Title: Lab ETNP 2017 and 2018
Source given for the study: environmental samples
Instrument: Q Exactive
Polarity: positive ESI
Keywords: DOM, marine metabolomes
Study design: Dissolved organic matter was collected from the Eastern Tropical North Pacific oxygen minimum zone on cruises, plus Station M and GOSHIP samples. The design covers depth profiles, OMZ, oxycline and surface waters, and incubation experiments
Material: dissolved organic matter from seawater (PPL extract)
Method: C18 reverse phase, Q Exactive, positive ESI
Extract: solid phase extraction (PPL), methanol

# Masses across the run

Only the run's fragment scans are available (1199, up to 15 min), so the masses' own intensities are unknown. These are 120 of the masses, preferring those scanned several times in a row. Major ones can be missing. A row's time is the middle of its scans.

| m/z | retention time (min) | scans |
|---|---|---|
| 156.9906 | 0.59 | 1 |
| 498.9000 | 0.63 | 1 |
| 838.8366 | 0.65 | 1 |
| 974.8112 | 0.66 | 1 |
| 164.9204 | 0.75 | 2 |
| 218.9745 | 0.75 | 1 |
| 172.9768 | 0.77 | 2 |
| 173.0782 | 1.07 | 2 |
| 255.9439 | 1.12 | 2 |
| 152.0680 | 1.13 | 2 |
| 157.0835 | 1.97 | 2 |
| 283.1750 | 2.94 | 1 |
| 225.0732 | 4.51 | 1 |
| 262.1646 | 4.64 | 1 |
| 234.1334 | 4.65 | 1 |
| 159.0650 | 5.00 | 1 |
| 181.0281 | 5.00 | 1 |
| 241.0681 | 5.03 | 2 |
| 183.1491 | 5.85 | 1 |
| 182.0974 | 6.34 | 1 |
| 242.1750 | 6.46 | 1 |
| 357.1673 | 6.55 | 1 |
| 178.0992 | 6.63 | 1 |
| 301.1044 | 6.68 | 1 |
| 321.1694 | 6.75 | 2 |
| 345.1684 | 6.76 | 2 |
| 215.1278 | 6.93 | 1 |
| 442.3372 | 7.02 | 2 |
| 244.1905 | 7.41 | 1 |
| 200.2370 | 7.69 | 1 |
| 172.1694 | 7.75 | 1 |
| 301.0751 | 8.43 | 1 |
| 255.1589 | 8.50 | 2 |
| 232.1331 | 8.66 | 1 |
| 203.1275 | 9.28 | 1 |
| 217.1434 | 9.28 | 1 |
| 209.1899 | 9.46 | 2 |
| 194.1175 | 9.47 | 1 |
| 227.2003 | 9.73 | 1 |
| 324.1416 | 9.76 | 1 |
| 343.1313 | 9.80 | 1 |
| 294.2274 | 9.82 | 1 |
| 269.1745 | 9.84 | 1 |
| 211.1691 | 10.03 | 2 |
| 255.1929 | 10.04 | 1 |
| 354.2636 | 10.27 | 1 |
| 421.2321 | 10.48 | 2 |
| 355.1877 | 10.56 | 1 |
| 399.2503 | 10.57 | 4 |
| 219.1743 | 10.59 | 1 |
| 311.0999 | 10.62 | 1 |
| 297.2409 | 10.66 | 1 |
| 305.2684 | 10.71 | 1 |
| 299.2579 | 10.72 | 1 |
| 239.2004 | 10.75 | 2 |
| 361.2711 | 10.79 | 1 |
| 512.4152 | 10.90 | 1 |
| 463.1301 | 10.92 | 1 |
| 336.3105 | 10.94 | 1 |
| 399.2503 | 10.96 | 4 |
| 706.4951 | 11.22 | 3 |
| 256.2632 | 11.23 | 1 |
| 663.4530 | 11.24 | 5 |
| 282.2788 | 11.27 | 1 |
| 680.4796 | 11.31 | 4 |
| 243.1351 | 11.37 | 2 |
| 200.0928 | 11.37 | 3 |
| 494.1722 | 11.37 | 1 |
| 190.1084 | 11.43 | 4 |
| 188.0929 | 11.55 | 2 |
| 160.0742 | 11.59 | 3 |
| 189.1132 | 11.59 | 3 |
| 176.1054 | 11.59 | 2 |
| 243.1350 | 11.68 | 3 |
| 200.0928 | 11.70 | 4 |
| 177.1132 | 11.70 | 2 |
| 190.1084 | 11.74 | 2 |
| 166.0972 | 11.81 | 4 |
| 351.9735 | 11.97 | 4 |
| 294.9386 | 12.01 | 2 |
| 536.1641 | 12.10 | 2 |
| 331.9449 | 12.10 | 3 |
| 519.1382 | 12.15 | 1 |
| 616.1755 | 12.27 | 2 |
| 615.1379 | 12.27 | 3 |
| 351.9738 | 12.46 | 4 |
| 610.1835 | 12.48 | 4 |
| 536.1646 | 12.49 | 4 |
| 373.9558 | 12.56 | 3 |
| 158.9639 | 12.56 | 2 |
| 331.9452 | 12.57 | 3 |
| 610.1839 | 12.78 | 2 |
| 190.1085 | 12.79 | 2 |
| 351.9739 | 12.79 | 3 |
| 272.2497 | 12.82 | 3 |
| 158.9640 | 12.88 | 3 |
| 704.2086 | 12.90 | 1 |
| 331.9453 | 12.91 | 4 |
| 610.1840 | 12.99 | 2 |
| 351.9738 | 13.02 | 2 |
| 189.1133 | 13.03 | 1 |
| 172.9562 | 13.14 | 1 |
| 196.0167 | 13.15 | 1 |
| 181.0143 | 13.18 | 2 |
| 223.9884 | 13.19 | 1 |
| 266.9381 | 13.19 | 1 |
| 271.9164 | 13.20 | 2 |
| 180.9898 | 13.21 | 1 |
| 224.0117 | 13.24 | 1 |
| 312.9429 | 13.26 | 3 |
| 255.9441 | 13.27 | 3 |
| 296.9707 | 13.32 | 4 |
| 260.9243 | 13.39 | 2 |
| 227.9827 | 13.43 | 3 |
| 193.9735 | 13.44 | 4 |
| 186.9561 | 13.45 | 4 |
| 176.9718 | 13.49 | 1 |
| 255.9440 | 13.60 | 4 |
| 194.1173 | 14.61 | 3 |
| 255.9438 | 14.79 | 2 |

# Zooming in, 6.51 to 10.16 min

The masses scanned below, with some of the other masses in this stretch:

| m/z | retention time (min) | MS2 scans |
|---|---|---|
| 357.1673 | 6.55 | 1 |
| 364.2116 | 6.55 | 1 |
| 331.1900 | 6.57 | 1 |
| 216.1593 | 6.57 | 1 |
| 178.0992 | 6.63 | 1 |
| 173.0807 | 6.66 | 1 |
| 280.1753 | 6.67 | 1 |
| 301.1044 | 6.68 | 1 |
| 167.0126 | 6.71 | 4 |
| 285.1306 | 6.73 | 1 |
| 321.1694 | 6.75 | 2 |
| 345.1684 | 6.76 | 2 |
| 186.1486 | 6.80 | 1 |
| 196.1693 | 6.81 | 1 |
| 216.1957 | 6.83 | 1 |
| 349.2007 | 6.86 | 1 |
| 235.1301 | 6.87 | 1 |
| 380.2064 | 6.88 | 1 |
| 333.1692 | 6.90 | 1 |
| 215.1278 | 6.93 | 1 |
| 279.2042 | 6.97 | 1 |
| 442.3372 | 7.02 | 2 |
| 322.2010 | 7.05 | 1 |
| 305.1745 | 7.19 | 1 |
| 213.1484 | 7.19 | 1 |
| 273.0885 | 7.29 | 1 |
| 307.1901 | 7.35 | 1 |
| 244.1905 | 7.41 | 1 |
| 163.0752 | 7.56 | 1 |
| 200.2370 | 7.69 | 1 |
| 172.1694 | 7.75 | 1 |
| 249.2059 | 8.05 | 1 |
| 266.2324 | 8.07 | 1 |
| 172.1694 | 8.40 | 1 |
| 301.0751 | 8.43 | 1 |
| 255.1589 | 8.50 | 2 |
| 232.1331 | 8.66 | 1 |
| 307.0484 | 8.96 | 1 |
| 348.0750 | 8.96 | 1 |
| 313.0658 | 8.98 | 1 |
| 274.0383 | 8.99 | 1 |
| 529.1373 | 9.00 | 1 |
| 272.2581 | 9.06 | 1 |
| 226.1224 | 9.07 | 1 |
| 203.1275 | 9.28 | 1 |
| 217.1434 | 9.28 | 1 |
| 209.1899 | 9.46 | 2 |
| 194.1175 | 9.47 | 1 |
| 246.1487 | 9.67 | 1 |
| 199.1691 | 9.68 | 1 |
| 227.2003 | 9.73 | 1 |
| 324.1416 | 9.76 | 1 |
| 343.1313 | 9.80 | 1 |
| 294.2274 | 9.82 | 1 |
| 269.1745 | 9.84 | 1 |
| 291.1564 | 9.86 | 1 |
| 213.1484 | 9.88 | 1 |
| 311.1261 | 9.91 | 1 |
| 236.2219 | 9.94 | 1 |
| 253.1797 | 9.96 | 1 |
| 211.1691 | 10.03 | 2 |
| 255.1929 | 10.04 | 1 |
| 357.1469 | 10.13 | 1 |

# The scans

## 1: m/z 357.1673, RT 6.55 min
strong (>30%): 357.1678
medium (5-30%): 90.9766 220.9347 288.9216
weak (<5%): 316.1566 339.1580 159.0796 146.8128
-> Composition C19H26NaO5+; not identified further. This ion alone may not settle the call.

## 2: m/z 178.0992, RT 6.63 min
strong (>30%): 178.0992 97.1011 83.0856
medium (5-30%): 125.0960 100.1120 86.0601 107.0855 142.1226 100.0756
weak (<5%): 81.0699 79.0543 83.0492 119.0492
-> [M+H]+ of C8H16ClNO; best candidate, uncertain: 8-chlorooctanamide, NC(=O)CCCCCCCCl.
Fragment ions:
  79.0543 C6H7+
  81.0699 C6H9+
  83.0856 C6H11+ (loss of C2H6ClNO)
  86.0601 C4H8NO+ (loss of C4H9Cl)
  97.1011 C7H13+ (loss of CH4ClNO)
  100.0756 C5H10NO+ (loss of C3H7Cl)
  100.1120 C6H14N+ (loss of C2H3ClO)
  142.1226 C8H16NO+ (loss of HCl)
  178.0992 C8H17ClNO+ precursor
Structure candidates for C8H16ClNO [M+H]+, most likely first:
  8-chlorooctanamide, NC(=O)CCCCCCCCl: 64%
  something else: 36%

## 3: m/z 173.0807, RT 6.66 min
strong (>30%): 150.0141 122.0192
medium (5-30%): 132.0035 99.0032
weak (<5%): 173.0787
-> Ion formula probably C8H13O4+. This ion alone may not settle the call. Much of the strong signal is not assigned to this ion.

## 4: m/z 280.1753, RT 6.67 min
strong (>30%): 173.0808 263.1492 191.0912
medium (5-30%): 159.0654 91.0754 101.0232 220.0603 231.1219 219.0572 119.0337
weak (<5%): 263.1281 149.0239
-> Likely formula C12H22O6 ([M+NH4]+, ion C12H26NO6+).
Fragment ions:
  91.0754 C4H11O2+
  101.0232 C4H5O3+
  119.0337 C4H7O4+
  191.0912 C8H15O5+ (loss of C4H11NO)
  231.1219 C11H19O5+
  263.1492 C12H23O6+ (loss of NH3)
Structure candidates for C12H22O6 [M+NH4]+, most likely first:
  bis(2-methoxypropyl) butanedioate, COC(C)COC(=O)CCC(=O)OCC(C)OC: 15%
  bis(3-methoxypropyl) butanedioate, COCCCOC(=O)CCC(=O)OCCCOC (in silico): 13%
  bis(2-methoxypropyl) 2-methylpropanedioate, COC(C)COC(=O)C(C)C(=O)OCC(C)OC: 3%
  bis(1-methoxypropan-2-yl) butanedioate, COCC(C)OC(=O)CCC(=O)OC(C)COC (in silico): 3%
  something else: 66%

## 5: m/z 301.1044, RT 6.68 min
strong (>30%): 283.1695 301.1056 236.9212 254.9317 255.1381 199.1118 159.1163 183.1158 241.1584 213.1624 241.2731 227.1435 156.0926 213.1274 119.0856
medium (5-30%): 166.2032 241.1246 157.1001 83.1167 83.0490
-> Elutes with scan 4, and the two masses fit one molecule, C12H22O6, as [M+NH4]+ there and [M+K]+ here. Without that clue: Unknown.

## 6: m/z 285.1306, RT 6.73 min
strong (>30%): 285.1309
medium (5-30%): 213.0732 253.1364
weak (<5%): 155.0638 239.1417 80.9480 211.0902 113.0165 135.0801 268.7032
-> Comes out with scan 4, and the two masses fit one molecule, C12H22O6, as [M+NH4]+ there and [M+Na]+ here. So this ion is probably C12H22NaO6+.
Fragment ions:
  135.0801 C9H11O+
  213.0732 C8H14NaO5+ (loss of C4H8O)
  285.1309 C12H22NaO6+ precursor
Structure candidates for C12H22O6 [M+Na]+, most likely first:
  bis(2-ethoxyethyl) butanedioate, CCOCCOC(=O)CCC(=O)OCCOCC: 10%
  something else: 90%

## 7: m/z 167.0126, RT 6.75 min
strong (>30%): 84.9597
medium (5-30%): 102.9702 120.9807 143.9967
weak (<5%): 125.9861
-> Reads as inorganic or metal-containing ion.

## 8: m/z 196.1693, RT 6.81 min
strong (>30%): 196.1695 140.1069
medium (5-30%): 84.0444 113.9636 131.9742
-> Likely formula C12H21NO ([M+H]+, ion C12H22NO+).
Fragment ions:
  84.0444 C4H6NO+
  140.1069 C8H14NO+ (loss of C4H8)
  196.1695 C12H22NO+ precursor

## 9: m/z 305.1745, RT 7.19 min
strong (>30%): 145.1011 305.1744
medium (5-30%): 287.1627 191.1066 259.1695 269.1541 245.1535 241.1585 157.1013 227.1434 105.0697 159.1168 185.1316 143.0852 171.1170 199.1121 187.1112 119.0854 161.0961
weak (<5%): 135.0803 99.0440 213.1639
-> Composition C18H25O4+; not identified further.
Fragment ions:
  99.0440 C5H7O2+
  105.0697 C8H9+
  119.0854 C9H11+
  135.0803 C9H11O+
  143.0852 C11H11+
  145.1011 C11H13+
  157.1013 C12H13+
  159.1168 C12H15+
  161.0961 C11H13O+
  171.1170 C13H15+
  185.1316 C14H17+
  187.1112 C13H15O+
  191.1066 C12H15O2+
  199.1121 C14H15O+
  213.1639 C16H21+ (loss of C2H4O4)
  227.1434 C16H19O+ (loss of C2H6O3)
  241.1585 C17H21O+ (loss of CH2O2 + H2O)
  245.1535 C16H21O2+ (loss of C2H4O2)
  259.1695 C17H23O2+ (loss of CH2O2)
  269.1541 C18H21O2+ (loss of 2 H2O)
  305.1744 C18H25O4+ precursor

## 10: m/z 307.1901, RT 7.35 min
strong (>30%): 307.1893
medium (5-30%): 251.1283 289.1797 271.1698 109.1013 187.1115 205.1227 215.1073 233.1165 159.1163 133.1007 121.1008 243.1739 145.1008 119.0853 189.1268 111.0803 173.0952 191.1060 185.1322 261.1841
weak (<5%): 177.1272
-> Composition C18H27O4+; not identified further.
Fragment ions:
  109.1013 C8H13+
  111.0803 C7H11O+
  119.0853 C9H11+
  121.1008 C9H13+
  133.1007 C10H13+
  145.1008 C11H13+
  159.1163 C12H15+
  173.0952 C12H13O+
  177.1272 C12H17O+
  185.1322 C14H17+
  187.1115 C13H15O+
  189.1268 C13H17O+
  191.1060 C12H15O2+
  205.1227 C13H17O2+
  233.1165 C14H17O3+ (loss of C4H10O)
  243.1739 C17H23O+ (loss of CH2O2 + H2O)
  251.1283 C14H19O4+ (loss of C4H8)
  261.1841 C17H25O2+ (loss of CH2O2)
  271.1698 C18H23O2+ (loss of 2 H2O)
  289.1797 C18H25O3+ (loss of H2O)
  307.1893 C18H27O4+ precursor

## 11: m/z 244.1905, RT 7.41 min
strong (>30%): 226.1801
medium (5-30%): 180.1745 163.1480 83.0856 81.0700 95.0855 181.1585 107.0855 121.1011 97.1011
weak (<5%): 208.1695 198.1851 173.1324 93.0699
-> Likely formula C13H25NO3 ([M+H]+, ion C13H26NO3+). Class: Fatty Acyls.
Fragment ions:
  81.0700 C6H9+
  83.0856 C6H11+
  95.0855 C7H11+
  97.1011 C7H13+
  107.0855 C8H11+
  121.1011 C9H13+
  163.1480 C12H19+
  173.1324 C13H17+
  180.1745 C12H22N+ (loss of CH2O2 + H2O)
  181.1585 C12H21O+ (loss of CH5NO2)
  198.1851 C12H24NO+ (loss of CH2O2)
  208.1695 C13H22NO+ (loss of 2 H2O)
  226.1801 C13H24NO2+ (loss of H2O)
Structure candidates for C13H25NO3 [M+H]+, most likely first:
  13-amino-13-oxotridecanoic acid, NC(=O)CCCCCCCCCCCC(=O)O (in silico): 21%
  something else: 79%

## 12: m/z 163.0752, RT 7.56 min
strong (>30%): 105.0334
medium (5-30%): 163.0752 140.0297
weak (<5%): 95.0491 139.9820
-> Likely formula C10H10O2 ([M+H]+, ion C10H11O2+).
Fragment ions:
  105.0334 C7H5O+ (loss of C3H6O)
  163.0752 C10H11O2+ precursor
Structure candidates for C10H10O2 [M+H]+, most likely first:
  Allyl benzoate, C=CCOC(=O)c1ccccc1: 33%
  Benzoylacetone, CC(=O)CC(=O)c1ccccc1: 21%
  1-(7-methoxycyclohepta-1,3,4,6-tetraen-1-yl)ethanone, COC1=CC=C=CC=C1C(C)=O: 6%
  something else: 40%

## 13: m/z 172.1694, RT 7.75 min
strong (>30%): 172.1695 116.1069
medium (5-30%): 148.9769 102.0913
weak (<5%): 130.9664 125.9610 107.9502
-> Likely formula C10H21NO ([M+H]+, ion C10H22NO+).
Fragment ions:
  102.0913 C5H12NO+ (loss of C5H10)
  116.1069 C6H14NO+ (loss of C4H8)
  172.1695 C10H22NO+ precursor

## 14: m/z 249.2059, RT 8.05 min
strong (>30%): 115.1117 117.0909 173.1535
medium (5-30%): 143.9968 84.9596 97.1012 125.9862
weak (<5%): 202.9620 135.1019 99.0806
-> Likely formula C13H28O4 ([M+H]+, ion C13H29O4+).
Fragment ions:
  97.1012 C7H13+
  115.1117 C7H15O+
  117.0909 C6H13O2+
  173.1535 C10H21O2+ (loss of C3H8O2)

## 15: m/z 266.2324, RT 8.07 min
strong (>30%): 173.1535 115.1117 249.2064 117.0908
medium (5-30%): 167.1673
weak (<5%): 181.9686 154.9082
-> Appears at about the same time as scan 14, and together they fit one molecule, C13H28O4, as [M+H]+ there and [M+NH4]+ here. [M+NH4]+ of C13H28O4, probably Tri(propylene glycol) butyl ether, CCCCOCC(C)OCC(C)OCC(C)O. Class: Organooxygen compounds.
Fragment ions:
  115.1117 C7H15O+ from *C(C)COCCCC
  117.0908 C6H13O2+ from *CC(C)OCC(C)O
  173.1535 C10H21O2+ from *C(C)COC(C)COCCCC
  249.2064 C13H29O4+ (loss of NH3)
Structure candidates for C13H28O4 [M+NH4]+, most likely first:
  Tri(propylene glycol) butyl ether, CCCCOCC(C)OCC(C)OCC(C)O: 71%
  3-[3-(3-butoxypropoxy)propoxy]propan-1-ol, CCCCOCCCOCCCOCCCO: 8%
  something else: 21%

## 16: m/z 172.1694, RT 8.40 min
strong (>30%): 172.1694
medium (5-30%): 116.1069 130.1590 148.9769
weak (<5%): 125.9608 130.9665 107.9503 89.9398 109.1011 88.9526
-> Likely formula C10H21NO ([M+H]+, ion C10H22NO+).
Fragment ions:
  109.1011 C8H13+
  116.1069 C6H14NO+ (loss of C4H8)
  130.1590 C8H20N+ (loss of C2H2O)
  172.1694 C10H22NO+ precursor
Structure candidates for C10H21NO [M+H]+, most likely first:
  N,N-Dibutylacetamide, CCCCN(CCCC)C(C)=O: 17%
  something else: 83%

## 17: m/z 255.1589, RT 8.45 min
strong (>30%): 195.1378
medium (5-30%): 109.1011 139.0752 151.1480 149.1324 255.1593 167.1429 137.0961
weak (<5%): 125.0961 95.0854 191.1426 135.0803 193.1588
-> Composition C14H23O4+; not identified further.
Fragment ions:
  95.0854 C7H11+
  109.1011 C8H13+
  125.0961 C8H13O+
  135.0803 C9H11O+
  137.0961 C9H13O+
  139.0752 C8H11O2+
  149.1324 C11H17+
  151.1480 C11H19+
  167.1429 C11H19O+ (loss of C3H4O3)
  191.1426 C13H19O+ (loss of CH2O2 + H2O)
  195.1378 C12H19O2+ (loss of C2H4O2)
  255.1593 C14H23O4+ precursor

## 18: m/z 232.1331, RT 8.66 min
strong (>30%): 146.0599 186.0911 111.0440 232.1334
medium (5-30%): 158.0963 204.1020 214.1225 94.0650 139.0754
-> Likely formula C14H17NO2 ([M+H]+, ion C14H18NO2+).
Fragment ions:
  94.0650 C6H8N+
  111.0440 C6H7O2+
  139.0754 C8H11O2+ (loss of C6H7N)
  146.0599 C9H8NO+ (loss of C5H10O)
  158.0963 C11H12N+ (loss of C3H6O2)
  186.0911 C12H12NO+ (loss of C2H6O)
  204.1020 C12H14NO2+ (loss of C2H4)
  214.1225 C14H16NO+ (loss of H2O)
  232.1334 C14H18NO2+ precursor

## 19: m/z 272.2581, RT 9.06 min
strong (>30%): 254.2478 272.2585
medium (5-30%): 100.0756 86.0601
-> Likely formula C16H33NO2 ([M+H]+, ion C16H34NO2+).
Fragment ions:
  86.0601 C4H8NO+
  100.0756 C5H10NO+
  254.2478 C16H32NO+ (loss of H2O)
  272.2585 C16H34NO2+ precursor
Structure candidates for C16H33NO2 [M+H]+, most likely first:
  CCCCCCCCCCCCN1CCOC(O)C1 (in silico): 11%
  something else: 89%

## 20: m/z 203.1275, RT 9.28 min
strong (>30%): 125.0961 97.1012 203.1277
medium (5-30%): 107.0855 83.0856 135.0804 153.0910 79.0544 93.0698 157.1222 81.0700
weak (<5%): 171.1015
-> Composition C10H19O4+; not identified further. Possibly formed in the source.
Fragment ions:
  79.0544 C6H7+
  81.0700 C6H9+
  83.0856 C6H11+
  93.0698 C7H9+
  97.1012 C7H13+
  107.0855 C8H11+
  125.0961 C8H13O+ (loss of C2H6O3)
  135.0804 C9H11O+
  153.0910 C9H13O2+
  157.1222 C9H17O2+ (loss of CH2O2)
  171.1015 C9H15O3+ (loss of CH4O)
  203.1277 C10H19O4+ precursor

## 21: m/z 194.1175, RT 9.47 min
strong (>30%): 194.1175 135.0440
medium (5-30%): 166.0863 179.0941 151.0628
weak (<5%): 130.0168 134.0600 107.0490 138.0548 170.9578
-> Composition C11H16NO2+; not identified further.
Fragment ions:
  107.0490 C7H7O+ (loss of C4H9NO)
  134.0600 C8H8NO+ (loss of C3H8O)
  135.0440 C8H7O2+ (loss of C3H9N)
  138.0548 C7H8NO2+ (loss of C4H8)
  151.0628 C8H9NO2+•
  166.0863 C9H12NO2+ (loss of C2H4)
  179.0941 C10H13NO2+•
  194.1175 C11H16NO2+ precursor
Structure candidates, most likely first:
  Ethyl 4-(dimethylamino)benzoate, CCOC(=O)c1ccc(N(C)C)cc1 as [M+H]+: 24%
  2-ethoxy-4-[1-hydroxy-2-(methylamino)ethyl]phenol, CCOc1cc(C(O)CNC)ccc1O as [M+H-H2O]+: 7%
  something else: 69%

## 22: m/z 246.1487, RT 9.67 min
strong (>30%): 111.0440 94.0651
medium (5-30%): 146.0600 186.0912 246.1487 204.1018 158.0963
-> Likely formula C15H19NO2 ([M+H]+, ion C15H20NO2+).
Fragment ions:
  94.0651 C6H8N+
  111.0440 C6H7O2+
  146.0600 C9H8NO+
  158.0963 C11H12N+ (loss of C4H8O2)
  186.0912 C12H12NO+ (loss of C3H8O)
  204.1018 C12H14NO2+ (loss of C3H6)
  246.1487 C15H20NO2+ precursor

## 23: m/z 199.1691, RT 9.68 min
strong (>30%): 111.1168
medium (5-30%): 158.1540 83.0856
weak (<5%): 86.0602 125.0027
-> Composition C12H23O2+; not identified further.
Fragment ions:
  83.0856 C6H11+
  111.1168 C8H15+ (loss of C4H8O2)

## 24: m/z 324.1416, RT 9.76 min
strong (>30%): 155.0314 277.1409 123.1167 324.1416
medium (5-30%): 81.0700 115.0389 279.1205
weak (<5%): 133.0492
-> Likely formula C14H23NO6 ([M+Na]+, ion C14H23NNaO6+).
Fragment ions:
  81.0700 C6H9+
  115.0389 C5H7O3+
  123.1167 C9H15+
  155.0314 C5H8NaO4+
  279.1205 C13H20NaO5+ (loss of CH3NO)
  324.1416 C14H23NNaO6+ precursor

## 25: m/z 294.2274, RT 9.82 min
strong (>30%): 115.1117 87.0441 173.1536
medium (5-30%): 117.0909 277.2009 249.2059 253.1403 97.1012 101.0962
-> Likely formula C14H28O5 ([M+NH4]+, ion C14H32NO5+).
Fragment ions:
  87.0441 C4H7O2+
  97.1012 C7H13+
  101.0962 C6H13O+
  115.1117 C7H15O+
  117.0909 C6H13O2+
  173.1536 C10H21O2+
  249.2059 C13H29O4+ (loss of CH3NO)
  277.2009 C14H29O5+ (loss of NH3)
Structure candidates for C14H28O5 [M+NH4]+, most likely first:
  2-[2-(2-butoxypropoxy)propoxy]propyl formate, CCCCOC(C)COC(C)COC(C)COC=O: 9%
  CCCCOCC(C)OCC(C)OCC(C)OC=O (in silico): 7%
  CCCCOCCCOCCCOCCCOC=O (in silico): 3%
  2-[2-(2-butan-2-yloxypropoxy)propoxy]propyl formate, CCC(C)OC(C)COC(C)COC(C)COC=O: 3%
  something else: 78%

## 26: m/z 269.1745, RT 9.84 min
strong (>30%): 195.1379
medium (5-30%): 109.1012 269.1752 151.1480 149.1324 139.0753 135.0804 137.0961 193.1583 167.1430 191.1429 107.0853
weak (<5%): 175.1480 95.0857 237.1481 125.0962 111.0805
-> Composition C15H25O4+; not identified further.
Fragment ions:
  95.0857 C7H11+
  107.0853 C8H11+
  109.1012 C8H13+
  135.0804 C9H11O+
  137.0961 C9H13O+
  139.0753 C8H11O2+
  149.1324 C11H17+
  151.1480 C11H19+
  167.1430 C11H19O+
  175.1480 C13H19+ (loss of C2H6O4)
  191.1429 C13H19O+ (loss of C2H6O3)
  193.1583 C13H21O+ (loss of C2H4O3)
  195.1379 C12H19O2+ (loss of C3H6O2)
  269.1752 C15H25O4+ precursor

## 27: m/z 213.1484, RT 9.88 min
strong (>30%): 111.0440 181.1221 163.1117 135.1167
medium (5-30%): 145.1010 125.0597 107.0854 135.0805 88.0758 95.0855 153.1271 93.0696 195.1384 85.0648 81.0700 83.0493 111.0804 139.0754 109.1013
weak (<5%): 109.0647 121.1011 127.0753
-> Composition C12H21O3+; not identified further.
Fragment ions:
  81.0700 C6H9+
  83.0493 C5H7O+
  85.0648 C5H9O+
  93.0696 C7H9+
  95.0855 C7H11+
  107.0854 C8H11+
  109.0647 C7H9O+
  109.1013 C8H13+
  111.0440 C6H7O2+
  111.0804 C7H11O+
  121.1011 C9H13+ (loss of C3H8O3)
  125.0597 C7H9O2+ (loss of C5H12O)
  127.0753 C7H11O2+ (loss of C5H10O)
  135.0805 C9H11O+
  135.1167 C10H15+ (loss of C2H6O3)
  139.0754 C8H11O2+ (loss of C4H10O)
  145.1010 C11H13+
  153.1271 C10H17O+ (loss of C2H4O2)
  163.1117 C11H15O+
  181.1221 C11H17O2+ (loss of CH4O)
  195.1384 C12H19O2+ (loss of H2O)

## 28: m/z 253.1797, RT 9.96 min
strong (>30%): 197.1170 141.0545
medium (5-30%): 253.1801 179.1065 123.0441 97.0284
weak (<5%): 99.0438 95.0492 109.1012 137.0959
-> Likely formula C15H24O3 ([M+H]+, ion C15H25O3+).
Fragment ions:
  97.0284 C5H5O2+
  99.0438 C5H7O2+
  123.0441 C7H7O2+
  141.0545 C7H9O3+
  179.1065 C11H15O2+ (loss of C4H10O)
  197.1170 C11H17O3+ (loss of C4H8)
  253.1801 C15H25O3+ precursor
Structure candidates for C15H24O3 [M+H]+, most likely first:
  5,7-ditert-butyl-8-oxabicyclo[3.2.1]octane-3,6-dione, CC(C)(C)C1C(=O)C2(C(C)(C)C)CC(=O)CC1O2: 9%
  CC(C)(C)CC(=O)C=CC=CC(=O)OC(C)(C)C (in silico): 4%
  something else: 87%

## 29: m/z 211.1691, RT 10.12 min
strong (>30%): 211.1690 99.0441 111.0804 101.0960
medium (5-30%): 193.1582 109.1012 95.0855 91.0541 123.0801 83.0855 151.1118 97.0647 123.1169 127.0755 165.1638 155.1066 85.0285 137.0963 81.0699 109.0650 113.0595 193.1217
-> Composition C13H23O2+; not identified further.
Fragment ions:
  81.0699 C6H9+
  83.0855 C6H11+
  85.0285 C4H5O2+
  91.0541 C7H7+
  95.0855 C7H11+
  97.0647 C6H9O+
  99.0441 C5H7O2+
  101.0960 C6H13O+
  109.0650 C7H9O+
  109.1012 C8H13+
  111.0804 C7H11O+
  113.0595 C6H9O2+ (loss of C7H14)
  123.0801 C8H11O+ (loss of C5H12O)
  123.1169 C9H15+ (loss of C4H8O2)
  127.0755 C7H11O2+ (loss of C6H12)
  137.0963 C9H13O+ (loss of C4H10O)
  151.1118 C10H15O+ (loss of C3H8O)
  155.1066 C9H15O2+ (loss of C4H8)
  165.1638 C12H21+ (loss of CH2O2)
  193.1582 C13H21O+ (loss of H2O)
  211.1690 C13H23O2+ precursor

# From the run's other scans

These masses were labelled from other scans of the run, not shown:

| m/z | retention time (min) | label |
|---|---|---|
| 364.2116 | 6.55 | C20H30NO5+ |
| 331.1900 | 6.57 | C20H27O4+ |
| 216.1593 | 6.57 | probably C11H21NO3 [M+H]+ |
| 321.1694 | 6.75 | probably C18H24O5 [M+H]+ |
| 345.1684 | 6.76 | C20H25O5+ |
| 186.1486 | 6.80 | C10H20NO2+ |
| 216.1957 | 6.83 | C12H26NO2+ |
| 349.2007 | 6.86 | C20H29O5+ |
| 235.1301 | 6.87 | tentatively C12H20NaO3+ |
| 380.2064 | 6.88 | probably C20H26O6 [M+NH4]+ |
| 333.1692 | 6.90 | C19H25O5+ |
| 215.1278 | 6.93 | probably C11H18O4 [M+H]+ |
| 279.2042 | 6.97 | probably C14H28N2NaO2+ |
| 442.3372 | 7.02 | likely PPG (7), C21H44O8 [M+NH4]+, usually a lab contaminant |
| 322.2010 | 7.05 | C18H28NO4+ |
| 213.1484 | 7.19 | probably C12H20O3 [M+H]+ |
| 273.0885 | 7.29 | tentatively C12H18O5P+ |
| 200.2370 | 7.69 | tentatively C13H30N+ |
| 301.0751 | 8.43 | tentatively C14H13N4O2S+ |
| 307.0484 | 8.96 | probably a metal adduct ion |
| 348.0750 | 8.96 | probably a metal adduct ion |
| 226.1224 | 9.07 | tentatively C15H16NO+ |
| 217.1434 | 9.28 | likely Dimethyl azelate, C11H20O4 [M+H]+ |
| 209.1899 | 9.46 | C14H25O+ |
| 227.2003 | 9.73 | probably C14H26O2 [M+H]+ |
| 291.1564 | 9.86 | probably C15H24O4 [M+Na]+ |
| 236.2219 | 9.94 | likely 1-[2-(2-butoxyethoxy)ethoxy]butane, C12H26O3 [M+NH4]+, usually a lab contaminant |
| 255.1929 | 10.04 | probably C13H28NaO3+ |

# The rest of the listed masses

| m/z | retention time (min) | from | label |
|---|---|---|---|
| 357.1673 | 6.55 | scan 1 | probably C19H26NaO5+ |
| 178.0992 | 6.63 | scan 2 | tentatively 8-chlorooctanamide, C8H16ClNO [M+H]+ |
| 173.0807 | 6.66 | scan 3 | tentatively C8H13O4+ (the spectrum may be mixed) |
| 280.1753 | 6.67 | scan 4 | probably C12H22O6 [M+NH4]+ |
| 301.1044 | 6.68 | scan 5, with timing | probably [M+K]+ of the molecule that gives 280.1753 (C12H22O6) |
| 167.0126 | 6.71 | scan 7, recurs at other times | probably an inorganic or metal-containing ion (perhaps background, or a peak's tail) |
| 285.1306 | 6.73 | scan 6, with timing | probably [M+Na]+ of the molecule that gives 280.1753 (C12H22O6) |
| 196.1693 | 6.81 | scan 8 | probably C12H21NO [M+H]+ |
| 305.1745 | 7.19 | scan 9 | C18H25O4+ |
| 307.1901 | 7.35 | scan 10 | C18H27O4+ |
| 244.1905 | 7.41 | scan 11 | probably C13H25NO3 [M+H]+ |
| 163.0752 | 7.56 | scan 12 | probably C10H10O2 [M+H]+ |
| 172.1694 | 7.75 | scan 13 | probably C10H21NO [M+H]+ |
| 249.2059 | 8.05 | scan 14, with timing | probably [M+H]+ of the molecule that gives 266.2324 (likely Tri(propylene glycol) butyl ether), usually a lab contaminant |
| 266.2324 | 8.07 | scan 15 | likely Tri(propylene glycol) butyl ether, C13H28O4 [M+NH4]+, usually a lab contaminant |
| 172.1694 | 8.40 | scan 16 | probably C10H21NO [M+H]+ |
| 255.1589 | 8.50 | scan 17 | C14H23O4+ |
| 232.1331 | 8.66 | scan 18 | probably C14H17NO2 [M+H]+ |
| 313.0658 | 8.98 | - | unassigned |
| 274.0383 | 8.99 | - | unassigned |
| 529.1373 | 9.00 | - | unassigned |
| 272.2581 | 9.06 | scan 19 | probably C16H33NO2 [M+H]+ |
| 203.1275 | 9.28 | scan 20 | C10H19O4+ |
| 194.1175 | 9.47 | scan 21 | C11H16NO2+ |
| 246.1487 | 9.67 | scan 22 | probably C15H19NO2 [M+H]+ |
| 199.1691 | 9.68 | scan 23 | C12H23O2+ |
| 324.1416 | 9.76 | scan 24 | probably C14H23NO6 [M+Na]+ |
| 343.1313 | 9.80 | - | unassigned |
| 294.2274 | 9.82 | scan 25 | probably C14H28O5 [M+NH4]+ |
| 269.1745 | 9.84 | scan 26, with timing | probably [M+H]+ of the molecule that gives 291.1564 (C15H24O4) |
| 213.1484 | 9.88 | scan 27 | C12H21O3+ |
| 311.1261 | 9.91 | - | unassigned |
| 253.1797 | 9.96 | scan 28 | probably C15H24O3 [M+H]+ |
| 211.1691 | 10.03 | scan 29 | C13H23O2+ |
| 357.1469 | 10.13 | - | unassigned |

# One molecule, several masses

- At 6.67 min, 3 masses probably come from one molecule, C12H22O6: 280.1753 [M+NH4]+, 285.1306 [M+Na]+ and 301.1044 [M+K]+.
- At 8.07 min, 2 masses probably come from one molecule, likely Tri(propylene glycol) butyl ether (C13H28O4), usually a lab contaminant: 266.2324 [M+NH4]+ and 249.2059 [M+H]+.
- At 9.86 min, 2 masses probably come from one molecule, C15H24O4: 291.1564 [M+Na]+ and 269.1745 [M+H]+.